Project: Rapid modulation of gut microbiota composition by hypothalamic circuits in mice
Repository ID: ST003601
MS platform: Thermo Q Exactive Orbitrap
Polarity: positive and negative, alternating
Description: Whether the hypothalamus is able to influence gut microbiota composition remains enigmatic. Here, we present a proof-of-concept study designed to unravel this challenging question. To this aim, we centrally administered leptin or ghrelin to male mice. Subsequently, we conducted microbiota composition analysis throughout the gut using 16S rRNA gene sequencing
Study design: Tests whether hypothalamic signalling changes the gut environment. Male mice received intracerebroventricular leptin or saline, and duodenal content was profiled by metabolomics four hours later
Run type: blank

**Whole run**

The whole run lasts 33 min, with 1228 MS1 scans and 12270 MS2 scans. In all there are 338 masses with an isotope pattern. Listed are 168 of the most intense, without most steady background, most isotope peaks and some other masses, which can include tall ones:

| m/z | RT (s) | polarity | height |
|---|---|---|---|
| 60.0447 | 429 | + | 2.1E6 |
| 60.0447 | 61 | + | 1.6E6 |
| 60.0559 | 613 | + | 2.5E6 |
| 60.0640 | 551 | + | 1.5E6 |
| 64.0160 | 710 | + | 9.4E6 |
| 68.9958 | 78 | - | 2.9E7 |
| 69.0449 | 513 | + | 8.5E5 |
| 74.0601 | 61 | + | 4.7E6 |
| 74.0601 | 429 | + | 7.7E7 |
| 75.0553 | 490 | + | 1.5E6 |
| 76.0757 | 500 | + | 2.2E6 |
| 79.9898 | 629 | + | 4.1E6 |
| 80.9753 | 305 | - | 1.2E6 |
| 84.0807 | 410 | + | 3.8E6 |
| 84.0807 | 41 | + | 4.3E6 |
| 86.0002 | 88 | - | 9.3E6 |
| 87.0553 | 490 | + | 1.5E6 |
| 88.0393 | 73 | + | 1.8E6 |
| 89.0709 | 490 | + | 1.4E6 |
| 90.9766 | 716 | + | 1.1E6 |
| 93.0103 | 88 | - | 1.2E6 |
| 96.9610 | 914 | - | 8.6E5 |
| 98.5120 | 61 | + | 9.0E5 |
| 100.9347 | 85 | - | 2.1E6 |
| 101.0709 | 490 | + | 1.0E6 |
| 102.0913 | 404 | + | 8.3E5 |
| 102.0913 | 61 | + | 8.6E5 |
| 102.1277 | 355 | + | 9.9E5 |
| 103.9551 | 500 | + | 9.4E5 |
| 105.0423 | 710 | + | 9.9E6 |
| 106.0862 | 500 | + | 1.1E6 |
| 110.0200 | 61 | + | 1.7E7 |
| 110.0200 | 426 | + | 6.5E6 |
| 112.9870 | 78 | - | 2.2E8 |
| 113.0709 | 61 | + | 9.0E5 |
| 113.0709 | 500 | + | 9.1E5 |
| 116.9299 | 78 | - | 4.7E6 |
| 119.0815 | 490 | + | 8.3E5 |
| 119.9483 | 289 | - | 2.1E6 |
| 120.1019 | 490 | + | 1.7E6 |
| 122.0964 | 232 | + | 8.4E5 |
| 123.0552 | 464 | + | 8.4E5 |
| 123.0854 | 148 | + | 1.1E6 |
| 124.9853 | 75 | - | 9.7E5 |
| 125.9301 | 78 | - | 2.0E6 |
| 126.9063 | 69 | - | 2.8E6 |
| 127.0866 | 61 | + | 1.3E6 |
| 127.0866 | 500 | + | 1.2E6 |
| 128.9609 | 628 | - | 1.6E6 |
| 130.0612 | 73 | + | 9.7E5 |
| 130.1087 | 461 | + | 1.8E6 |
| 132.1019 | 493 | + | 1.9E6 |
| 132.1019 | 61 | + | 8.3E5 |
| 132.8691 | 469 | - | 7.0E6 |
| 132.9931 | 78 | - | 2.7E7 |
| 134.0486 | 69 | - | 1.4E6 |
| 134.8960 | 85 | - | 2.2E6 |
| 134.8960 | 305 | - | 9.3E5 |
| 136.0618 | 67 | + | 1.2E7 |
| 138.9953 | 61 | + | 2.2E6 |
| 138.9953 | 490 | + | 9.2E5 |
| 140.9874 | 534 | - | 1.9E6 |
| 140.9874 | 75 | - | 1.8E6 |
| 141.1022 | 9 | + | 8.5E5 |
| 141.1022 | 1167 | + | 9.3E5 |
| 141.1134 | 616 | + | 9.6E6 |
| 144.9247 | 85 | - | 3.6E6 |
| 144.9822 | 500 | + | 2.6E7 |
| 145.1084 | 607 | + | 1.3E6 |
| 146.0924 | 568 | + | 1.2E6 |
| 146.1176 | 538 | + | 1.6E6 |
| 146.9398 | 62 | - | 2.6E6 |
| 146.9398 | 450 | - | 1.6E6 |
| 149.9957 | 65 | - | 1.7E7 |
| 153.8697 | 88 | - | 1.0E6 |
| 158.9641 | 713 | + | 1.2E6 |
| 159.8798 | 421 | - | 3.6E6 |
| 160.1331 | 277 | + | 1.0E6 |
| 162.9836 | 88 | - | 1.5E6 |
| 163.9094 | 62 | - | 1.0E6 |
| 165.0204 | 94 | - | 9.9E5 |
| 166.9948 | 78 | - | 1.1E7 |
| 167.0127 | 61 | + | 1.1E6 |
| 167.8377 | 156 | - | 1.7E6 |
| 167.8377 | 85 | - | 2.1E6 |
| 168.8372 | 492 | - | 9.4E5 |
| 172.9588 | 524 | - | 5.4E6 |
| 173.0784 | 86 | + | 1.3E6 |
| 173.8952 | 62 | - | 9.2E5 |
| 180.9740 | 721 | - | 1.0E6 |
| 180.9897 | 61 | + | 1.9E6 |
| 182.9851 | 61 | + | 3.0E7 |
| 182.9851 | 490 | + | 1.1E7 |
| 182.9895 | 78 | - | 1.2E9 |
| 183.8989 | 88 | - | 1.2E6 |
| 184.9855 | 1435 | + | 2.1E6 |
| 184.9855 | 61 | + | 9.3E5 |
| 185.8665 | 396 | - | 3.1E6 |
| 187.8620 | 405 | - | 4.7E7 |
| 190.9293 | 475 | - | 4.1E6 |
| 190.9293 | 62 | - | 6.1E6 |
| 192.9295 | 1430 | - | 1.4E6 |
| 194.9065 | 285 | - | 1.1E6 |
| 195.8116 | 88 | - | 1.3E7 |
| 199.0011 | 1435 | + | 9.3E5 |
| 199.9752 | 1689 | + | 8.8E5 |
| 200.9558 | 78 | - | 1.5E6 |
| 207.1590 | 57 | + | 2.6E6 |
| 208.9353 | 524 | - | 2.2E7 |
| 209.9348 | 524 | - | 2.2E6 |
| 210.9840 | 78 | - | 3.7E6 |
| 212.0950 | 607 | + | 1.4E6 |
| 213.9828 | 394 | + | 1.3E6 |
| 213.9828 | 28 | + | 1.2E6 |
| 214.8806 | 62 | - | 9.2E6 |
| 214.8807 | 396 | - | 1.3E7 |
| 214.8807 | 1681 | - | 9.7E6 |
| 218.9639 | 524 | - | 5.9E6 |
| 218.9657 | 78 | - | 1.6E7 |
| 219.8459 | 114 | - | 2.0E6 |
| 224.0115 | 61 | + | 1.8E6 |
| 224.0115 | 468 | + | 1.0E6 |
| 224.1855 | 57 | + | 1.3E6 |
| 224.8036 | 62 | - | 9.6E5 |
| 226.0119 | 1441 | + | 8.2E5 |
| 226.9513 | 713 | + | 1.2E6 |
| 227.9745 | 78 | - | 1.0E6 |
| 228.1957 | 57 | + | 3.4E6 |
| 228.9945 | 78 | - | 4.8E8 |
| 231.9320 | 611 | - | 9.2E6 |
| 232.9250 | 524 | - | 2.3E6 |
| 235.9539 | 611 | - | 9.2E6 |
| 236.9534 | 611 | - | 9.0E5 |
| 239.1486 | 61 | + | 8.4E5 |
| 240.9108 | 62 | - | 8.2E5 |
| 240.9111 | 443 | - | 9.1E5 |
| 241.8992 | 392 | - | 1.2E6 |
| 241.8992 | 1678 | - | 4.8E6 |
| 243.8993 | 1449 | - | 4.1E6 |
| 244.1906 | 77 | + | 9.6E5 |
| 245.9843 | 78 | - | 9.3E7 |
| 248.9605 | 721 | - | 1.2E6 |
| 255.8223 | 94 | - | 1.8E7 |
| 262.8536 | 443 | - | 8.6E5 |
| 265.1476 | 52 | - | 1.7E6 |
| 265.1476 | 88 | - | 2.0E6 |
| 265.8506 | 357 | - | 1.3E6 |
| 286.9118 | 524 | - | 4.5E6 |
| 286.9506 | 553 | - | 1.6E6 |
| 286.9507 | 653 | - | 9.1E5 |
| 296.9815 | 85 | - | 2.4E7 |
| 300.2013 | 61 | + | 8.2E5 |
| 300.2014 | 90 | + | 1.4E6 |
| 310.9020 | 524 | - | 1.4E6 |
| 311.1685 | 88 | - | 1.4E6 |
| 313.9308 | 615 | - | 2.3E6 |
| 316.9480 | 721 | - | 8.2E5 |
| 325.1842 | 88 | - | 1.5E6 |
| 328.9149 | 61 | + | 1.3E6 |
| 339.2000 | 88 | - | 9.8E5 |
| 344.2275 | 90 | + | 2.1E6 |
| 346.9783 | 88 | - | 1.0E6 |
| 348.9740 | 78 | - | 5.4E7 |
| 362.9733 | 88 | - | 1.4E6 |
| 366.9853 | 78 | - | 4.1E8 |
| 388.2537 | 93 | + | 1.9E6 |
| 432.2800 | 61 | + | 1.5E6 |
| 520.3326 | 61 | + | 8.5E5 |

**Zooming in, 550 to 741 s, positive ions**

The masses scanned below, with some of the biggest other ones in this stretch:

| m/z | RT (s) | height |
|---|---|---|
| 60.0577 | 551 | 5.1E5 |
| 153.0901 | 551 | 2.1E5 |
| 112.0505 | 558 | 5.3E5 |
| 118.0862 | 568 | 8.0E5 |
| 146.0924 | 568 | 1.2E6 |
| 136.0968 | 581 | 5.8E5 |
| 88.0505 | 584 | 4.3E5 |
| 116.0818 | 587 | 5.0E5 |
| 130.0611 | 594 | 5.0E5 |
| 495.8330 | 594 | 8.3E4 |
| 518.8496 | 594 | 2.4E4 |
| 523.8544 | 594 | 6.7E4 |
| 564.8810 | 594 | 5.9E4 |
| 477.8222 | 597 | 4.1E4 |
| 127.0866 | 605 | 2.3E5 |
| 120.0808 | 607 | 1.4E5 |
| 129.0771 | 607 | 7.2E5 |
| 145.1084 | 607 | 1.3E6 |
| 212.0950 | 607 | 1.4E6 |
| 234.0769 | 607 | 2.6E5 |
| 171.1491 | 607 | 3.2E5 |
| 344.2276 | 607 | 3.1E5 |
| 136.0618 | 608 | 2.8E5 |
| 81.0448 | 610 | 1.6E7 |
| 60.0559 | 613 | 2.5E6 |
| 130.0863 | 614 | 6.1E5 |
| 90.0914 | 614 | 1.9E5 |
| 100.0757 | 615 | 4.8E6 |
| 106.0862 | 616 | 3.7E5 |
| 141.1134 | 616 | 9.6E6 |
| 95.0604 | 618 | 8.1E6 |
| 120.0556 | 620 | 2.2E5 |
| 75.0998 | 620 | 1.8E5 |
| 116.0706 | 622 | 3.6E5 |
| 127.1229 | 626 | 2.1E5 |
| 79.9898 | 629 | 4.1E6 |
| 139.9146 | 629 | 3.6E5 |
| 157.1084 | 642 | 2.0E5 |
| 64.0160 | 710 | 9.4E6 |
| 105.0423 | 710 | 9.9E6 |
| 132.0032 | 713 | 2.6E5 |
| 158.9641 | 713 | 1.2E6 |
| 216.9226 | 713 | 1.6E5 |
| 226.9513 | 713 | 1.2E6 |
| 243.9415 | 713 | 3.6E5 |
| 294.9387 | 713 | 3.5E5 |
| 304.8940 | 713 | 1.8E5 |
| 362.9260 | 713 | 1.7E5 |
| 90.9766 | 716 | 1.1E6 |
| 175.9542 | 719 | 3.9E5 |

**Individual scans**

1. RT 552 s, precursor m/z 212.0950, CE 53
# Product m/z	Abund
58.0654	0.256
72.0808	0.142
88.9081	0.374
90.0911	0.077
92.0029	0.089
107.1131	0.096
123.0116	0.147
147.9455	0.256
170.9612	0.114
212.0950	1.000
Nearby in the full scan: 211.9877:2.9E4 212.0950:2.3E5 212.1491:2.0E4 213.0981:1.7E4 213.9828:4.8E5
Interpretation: Ion formula C7H18NO4S+; adduct and structure open.

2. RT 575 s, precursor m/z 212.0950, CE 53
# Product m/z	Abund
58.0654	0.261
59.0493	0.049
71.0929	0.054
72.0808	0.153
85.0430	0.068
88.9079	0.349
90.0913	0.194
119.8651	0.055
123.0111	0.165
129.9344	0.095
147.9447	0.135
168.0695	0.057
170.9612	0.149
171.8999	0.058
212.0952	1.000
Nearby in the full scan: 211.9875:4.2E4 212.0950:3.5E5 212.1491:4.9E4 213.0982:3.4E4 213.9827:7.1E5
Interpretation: Ion formula C7H18NO4S+; adduct and structure open.

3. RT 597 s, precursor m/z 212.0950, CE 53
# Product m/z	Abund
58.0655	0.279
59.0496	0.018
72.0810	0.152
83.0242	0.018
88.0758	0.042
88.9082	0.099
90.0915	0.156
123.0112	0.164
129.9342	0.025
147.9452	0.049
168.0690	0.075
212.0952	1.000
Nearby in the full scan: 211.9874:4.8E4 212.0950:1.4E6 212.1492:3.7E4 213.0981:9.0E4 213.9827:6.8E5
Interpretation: Ion formula C7H18NO4S+; adduct and structure open. Class: Organic sulfonic acids and derivatives.
Assigned peaks:
58.0655 = C3H8N+
59.0496 = C3H7O+
72.0810 = C4H10N+
88.0758 = C4H10NO+
90.0915 = C4H12NO+
123.0112 = C3H7O3S+
168.0690 = C5H14NO3S+
212.0952 = C7H18NO4S+ (precursor)

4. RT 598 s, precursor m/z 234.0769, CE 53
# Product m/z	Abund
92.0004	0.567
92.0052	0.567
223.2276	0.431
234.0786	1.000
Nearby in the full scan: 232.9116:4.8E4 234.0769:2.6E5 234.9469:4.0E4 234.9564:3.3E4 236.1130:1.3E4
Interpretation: Ion formula C7H17NNaO4S+; adduct and structure open. Another ion of the same compound would help confirm this. Much of the strong signal is not assigned to this ion.

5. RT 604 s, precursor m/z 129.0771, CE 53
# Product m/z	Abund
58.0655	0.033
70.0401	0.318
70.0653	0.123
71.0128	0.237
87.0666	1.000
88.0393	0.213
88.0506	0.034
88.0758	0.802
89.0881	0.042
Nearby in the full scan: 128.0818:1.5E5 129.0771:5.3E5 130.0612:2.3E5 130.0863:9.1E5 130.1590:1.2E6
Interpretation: Likely formula C4H8N4O ([M+H]+, ion C4H9N4O+).

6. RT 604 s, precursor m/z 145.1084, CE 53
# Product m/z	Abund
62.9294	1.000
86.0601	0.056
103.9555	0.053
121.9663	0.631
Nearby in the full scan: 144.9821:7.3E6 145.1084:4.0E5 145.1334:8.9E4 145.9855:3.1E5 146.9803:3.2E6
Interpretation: Ion formula C5H13N4O+; adduct and structure open. This scan alone may not settle the call. Much of the strong signal is not assigned to this ion. The spectrum may be mixed.

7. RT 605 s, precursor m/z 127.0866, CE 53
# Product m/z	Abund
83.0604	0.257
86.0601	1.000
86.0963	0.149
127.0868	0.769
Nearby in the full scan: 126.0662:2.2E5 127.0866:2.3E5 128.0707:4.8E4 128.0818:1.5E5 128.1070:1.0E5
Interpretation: Ion formula C6H11N2O+; adduct and structure open.
Assigned peaks:
83.0604 = C4H7N2+
86.0601 = C4H8NO+
127.0868 = C6H11N2O+ (precursor)

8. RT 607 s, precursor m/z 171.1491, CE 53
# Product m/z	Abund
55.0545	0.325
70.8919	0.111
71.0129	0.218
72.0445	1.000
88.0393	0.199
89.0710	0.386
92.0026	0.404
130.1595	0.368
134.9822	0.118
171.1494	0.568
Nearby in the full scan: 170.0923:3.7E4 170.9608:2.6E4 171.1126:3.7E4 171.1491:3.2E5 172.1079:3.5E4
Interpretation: Tentative composition C9H19N2O+.
Possible structures for C9H18N2O [M+H]+ (probability):
3-Cyclohexyl-1,1-dimethylurea, CN(C)C(=O)NC1CCCCC1: 0.16
none of these: 0.84
Assigned peaks:
55.0545 = C4H7+
72.0445 = C3H6NO+
89.0710 = C3H9N2O+
171.1494 = C9H19N2O+ (precursor)

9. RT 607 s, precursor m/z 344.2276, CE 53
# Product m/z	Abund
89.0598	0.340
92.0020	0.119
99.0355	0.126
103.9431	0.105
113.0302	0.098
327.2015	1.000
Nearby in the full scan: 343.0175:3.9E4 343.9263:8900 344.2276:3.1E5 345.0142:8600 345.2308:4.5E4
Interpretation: heptaethylene glycol, OCCOCCOCCOCCOCCOCCOCCO; C14H30O8, [M+NH4]+. No standard was run. Class: Organooxygen compounds.
Possible structures for C14H30O8 [M+NH4]+ (probability):
heptaethylene glycol, OCCOCCOCCOCCOCCOCCOCCO: 0.92
none of these: 0.08
Assigned peaks:
89.0598 = C4H9O2+ (*CCOCCO)
327.2015 = C14H31O8+

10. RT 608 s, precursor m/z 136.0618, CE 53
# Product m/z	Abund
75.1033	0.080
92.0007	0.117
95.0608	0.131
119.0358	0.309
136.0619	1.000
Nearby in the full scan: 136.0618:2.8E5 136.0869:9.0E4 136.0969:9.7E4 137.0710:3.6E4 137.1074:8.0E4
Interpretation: Tentative composition C5H6N5+.

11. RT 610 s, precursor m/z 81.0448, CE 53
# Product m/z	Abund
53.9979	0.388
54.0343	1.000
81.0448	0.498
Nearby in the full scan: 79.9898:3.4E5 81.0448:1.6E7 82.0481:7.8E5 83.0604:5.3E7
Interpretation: Likely formula C4H4N2 ([M+H]+, ion C4H5N2+).
Assigned peaks:
54.0343 = C3H4N+
81.0448 = C4H5N2+ (precursor)

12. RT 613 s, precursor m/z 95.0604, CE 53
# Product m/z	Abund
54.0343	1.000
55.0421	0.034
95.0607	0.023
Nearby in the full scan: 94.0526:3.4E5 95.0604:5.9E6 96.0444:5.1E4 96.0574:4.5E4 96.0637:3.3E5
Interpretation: Ion formula C5H7N2+; adduct and structure open.
Assigned peaks:
54.0343 = C3H4N+
95.0607 = C5H7N2+ (precursor)

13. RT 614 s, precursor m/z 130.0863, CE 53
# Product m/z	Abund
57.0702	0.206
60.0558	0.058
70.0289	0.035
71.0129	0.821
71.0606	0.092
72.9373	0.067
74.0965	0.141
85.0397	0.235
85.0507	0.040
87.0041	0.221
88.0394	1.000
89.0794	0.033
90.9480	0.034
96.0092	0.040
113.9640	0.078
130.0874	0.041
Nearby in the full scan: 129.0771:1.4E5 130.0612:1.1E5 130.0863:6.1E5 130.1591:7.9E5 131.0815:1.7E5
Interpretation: Likely formula C6H11NO2 ([M+H]+, ion C6H12NO2+).
Possible structures for C6H11NO2 [M+H]+ (probability):
CC(C)NC(=O)C=CO (in silico): 0.09
3-propoxyprop-2-enamide, CCCOC=CC(N)=O: 0.03
3-hydroxy-N-propylprop-2-enamide, CCCNC(=O)C=CO: 0.03
none of these: 0.85
Assigned peaks:
57.0702 = C4H9+
71.0129 = C3H3O2+
74.0965 = C4H12N+
88.0394 = C3H6NO2+
130.0874 = C6H12NO2+ (precursor)

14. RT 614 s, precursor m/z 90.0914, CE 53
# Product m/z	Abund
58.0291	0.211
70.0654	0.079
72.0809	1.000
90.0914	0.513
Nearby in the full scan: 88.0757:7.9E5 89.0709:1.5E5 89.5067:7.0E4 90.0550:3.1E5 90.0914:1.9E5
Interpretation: Likely formula C4H11NO ([M+H]+, ion C4H12NO+). Class: Organonitrogen compounds.
Possible structures for C4H11NO [M+H]+ (probability):
Dimethylethanolamine, CN(C)CCO: 0.30
2-(ethylamino)ethanol, CCNCCO: 0.05
none of these: 0.65
Assigned peaks:
72.0809 = C4H10N+
90.0914 = C4H12NO+ (precursor)

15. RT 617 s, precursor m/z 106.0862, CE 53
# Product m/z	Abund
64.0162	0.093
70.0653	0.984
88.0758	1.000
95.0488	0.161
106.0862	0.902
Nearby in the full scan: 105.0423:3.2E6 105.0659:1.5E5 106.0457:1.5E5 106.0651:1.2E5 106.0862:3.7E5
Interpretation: Diethanolamine, OCCNCCO; C4H11NO2, [M+H]+. No standard was run. Class: Organonitrogen compounds.
Possible structures for C4H11NO2 [M+H]+ (probability):
Diethanolamine, OCCNCCO: 0.93
none of these: 0.07
Assigned peaks:
70.0653 = C4H8N+
88.0758 = C4H10NO+
106.0862 = C4H12NO2+ (precursor)

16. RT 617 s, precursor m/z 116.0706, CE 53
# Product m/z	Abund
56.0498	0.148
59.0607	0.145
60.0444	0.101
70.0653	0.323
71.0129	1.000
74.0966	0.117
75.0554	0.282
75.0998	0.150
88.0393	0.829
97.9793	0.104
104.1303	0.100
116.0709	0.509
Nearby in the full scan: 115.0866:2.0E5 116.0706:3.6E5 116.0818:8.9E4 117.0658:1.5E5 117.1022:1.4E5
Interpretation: Likely formula C5H9NO2 ([M+H]+, ion C5H10NO2+).
Assigned peaks:
56.0498 = C3H6N+
60.0444 = C2H6NO+
70.0653 = C4H8N+
71.0129 = C3H3O2+
88.0393 = C3H6NO2+
116.0709 = C5H10NO2+ (precursor)

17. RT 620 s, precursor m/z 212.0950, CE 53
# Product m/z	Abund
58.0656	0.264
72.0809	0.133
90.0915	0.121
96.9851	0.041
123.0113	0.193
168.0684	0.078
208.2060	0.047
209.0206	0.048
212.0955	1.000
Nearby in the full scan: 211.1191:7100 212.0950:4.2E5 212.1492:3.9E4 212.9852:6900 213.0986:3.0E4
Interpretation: Ion formula C7H18NO4S+; adduct and structure open. Class: Organic sulfonic acids and derivatives.
Assigned peaks:
58.0656 = C3H8N+
72.0809 = C4H10N+
90.0915 = C4H12NO+
123.0113 = C3H7O3S+
168.0684 = C5H14NO3S+
212.0955 = C7H18NO4S+ (precursor)

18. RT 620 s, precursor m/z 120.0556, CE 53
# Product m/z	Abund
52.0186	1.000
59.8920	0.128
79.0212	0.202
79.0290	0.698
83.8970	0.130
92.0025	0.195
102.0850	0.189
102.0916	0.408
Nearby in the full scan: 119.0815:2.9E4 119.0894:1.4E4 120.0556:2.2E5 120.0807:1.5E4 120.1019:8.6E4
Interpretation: Ion formula C6H6N3+; adduct and structure open.
Assigned peaks:
52.0186 = C3H2N+
79.0290 = C4H3N2+

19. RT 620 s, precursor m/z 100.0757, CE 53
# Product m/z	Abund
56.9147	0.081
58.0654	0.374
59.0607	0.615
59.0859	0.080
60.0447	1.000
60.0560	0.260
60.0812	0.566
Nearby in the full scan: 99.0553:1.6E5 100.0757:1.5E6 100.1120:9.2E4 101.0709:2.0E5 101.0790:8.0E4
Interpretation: Ion formula C5H10NO+; adduct and structure open.
Assigned peaks:
58.0654 = C3H8N+
60.0447 = C2H6NO+

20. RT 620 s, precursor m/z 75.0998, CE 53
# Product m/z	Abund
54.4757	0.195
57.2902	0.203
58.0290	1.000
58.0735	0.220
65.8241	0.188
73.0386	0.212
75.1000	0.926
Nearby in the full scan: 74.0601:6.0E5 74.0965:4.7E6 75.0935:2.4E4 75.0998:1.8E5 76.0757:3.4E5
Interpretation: Ion formula C4H12N+; adduct and structure open. What was isolated is the M+1 isotope of that ion. The spectrum may be mixed.

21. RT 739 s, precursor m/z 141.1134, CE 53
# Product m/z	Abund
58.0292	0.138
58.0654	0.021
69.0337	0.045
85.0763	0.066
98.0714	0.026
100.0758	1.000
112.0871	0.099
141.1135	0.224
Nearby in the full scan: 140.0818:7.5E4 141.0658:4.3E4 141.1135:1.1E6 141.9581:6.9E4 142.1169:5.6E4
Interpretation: Ion formula C6H13N4+; adduct and structure open.

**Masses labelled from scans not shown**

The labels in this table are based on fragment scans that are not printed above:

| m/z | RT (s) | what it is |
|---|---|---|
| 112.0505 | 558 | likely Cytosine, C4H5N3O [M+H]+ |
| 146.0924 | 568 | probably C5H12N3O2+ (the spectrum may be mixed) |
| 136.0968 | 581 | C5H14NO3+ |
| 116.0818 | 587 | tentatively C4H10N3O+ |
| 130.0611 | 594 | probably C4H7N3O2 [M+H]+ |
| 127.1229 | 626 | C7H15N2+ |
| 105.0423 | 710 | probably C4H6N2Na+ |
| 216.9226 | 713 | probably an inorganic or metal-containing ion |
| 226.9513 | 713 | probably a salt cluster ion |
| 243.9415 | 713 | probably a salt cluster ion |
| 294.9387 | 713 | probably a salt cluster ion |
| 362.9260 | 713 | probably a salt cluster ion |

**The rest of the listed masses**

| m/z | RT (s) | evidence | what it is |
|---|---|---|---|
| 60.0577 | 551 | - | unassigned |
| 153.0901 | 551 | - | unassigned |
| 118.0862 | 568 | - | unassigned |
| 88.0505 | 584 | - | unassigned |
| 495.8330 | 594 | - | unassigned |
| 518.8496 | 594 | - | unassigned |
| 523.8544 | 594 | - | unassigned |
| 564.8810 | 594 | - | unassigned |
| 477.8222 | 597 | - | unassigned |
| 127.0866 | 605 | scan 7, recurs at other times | C6H11N2O+ (perhaps background, or a peak's tail) |
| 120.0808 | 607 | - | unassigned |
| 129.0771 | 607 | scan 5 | probably C4H8N4O [M+H]+ |
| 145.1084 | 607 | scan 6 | probably C5H13N4O+ (the spectrum may be mixed) |
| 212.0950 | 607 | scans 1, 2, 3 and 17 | probably C7H18NO4S+ |
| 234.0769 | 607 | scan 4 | probably C7H17NNaO4S+ (the spectrum may be mixed) |
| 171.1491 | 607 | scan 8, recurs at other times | tentatively C9H19N2O+ (perhaps background, or a peak's tail) |
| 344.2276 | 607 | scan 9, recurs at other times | heptaethylene glycol, C14H30O8 [M+NH4]+, usually a lab contaminant (perhaps background, or a peak's tail) |
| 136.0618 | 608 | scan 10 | tentatively C5H6N5+ |
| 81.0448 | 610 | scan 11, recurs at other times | probably C4H4N2 [M+H]+ (perhaps background, or a peak's tail) |
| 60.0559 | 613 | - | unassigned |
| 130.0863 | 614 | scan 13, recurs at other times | probably C6H11NO2 [M+H]+ (perhaps background, or a peak's tail) |
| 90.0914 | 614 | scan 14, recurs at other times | probably C4H11NO [M+H]+ (perhaps background, or a peak's tail) |
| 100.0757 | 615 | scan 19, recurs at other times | C5H10NO+ (perhaps background, or a peak's tail) |
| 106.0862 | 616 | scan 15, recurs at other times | Diethanolamine, C4H11NO2 [M+H]+, usually a lab contaminant (perhaps background, or a peak's tail) |
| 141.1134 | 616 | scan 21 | probably C6H13N4+ |
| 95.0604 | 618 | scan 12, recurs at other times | C5H7N2+ (perhaps background, or a peak's tail) |
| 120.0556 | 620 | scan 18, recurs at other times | C6H6N3+ (perhaps background, or a peak's tail) |
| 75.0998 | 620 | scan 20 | perhaps an isotope peak of C4H12N+ |
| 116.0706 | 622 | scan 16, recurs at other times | probably C5H9NO2 [M+H]+ (perhaps background, or a peak's tail) |
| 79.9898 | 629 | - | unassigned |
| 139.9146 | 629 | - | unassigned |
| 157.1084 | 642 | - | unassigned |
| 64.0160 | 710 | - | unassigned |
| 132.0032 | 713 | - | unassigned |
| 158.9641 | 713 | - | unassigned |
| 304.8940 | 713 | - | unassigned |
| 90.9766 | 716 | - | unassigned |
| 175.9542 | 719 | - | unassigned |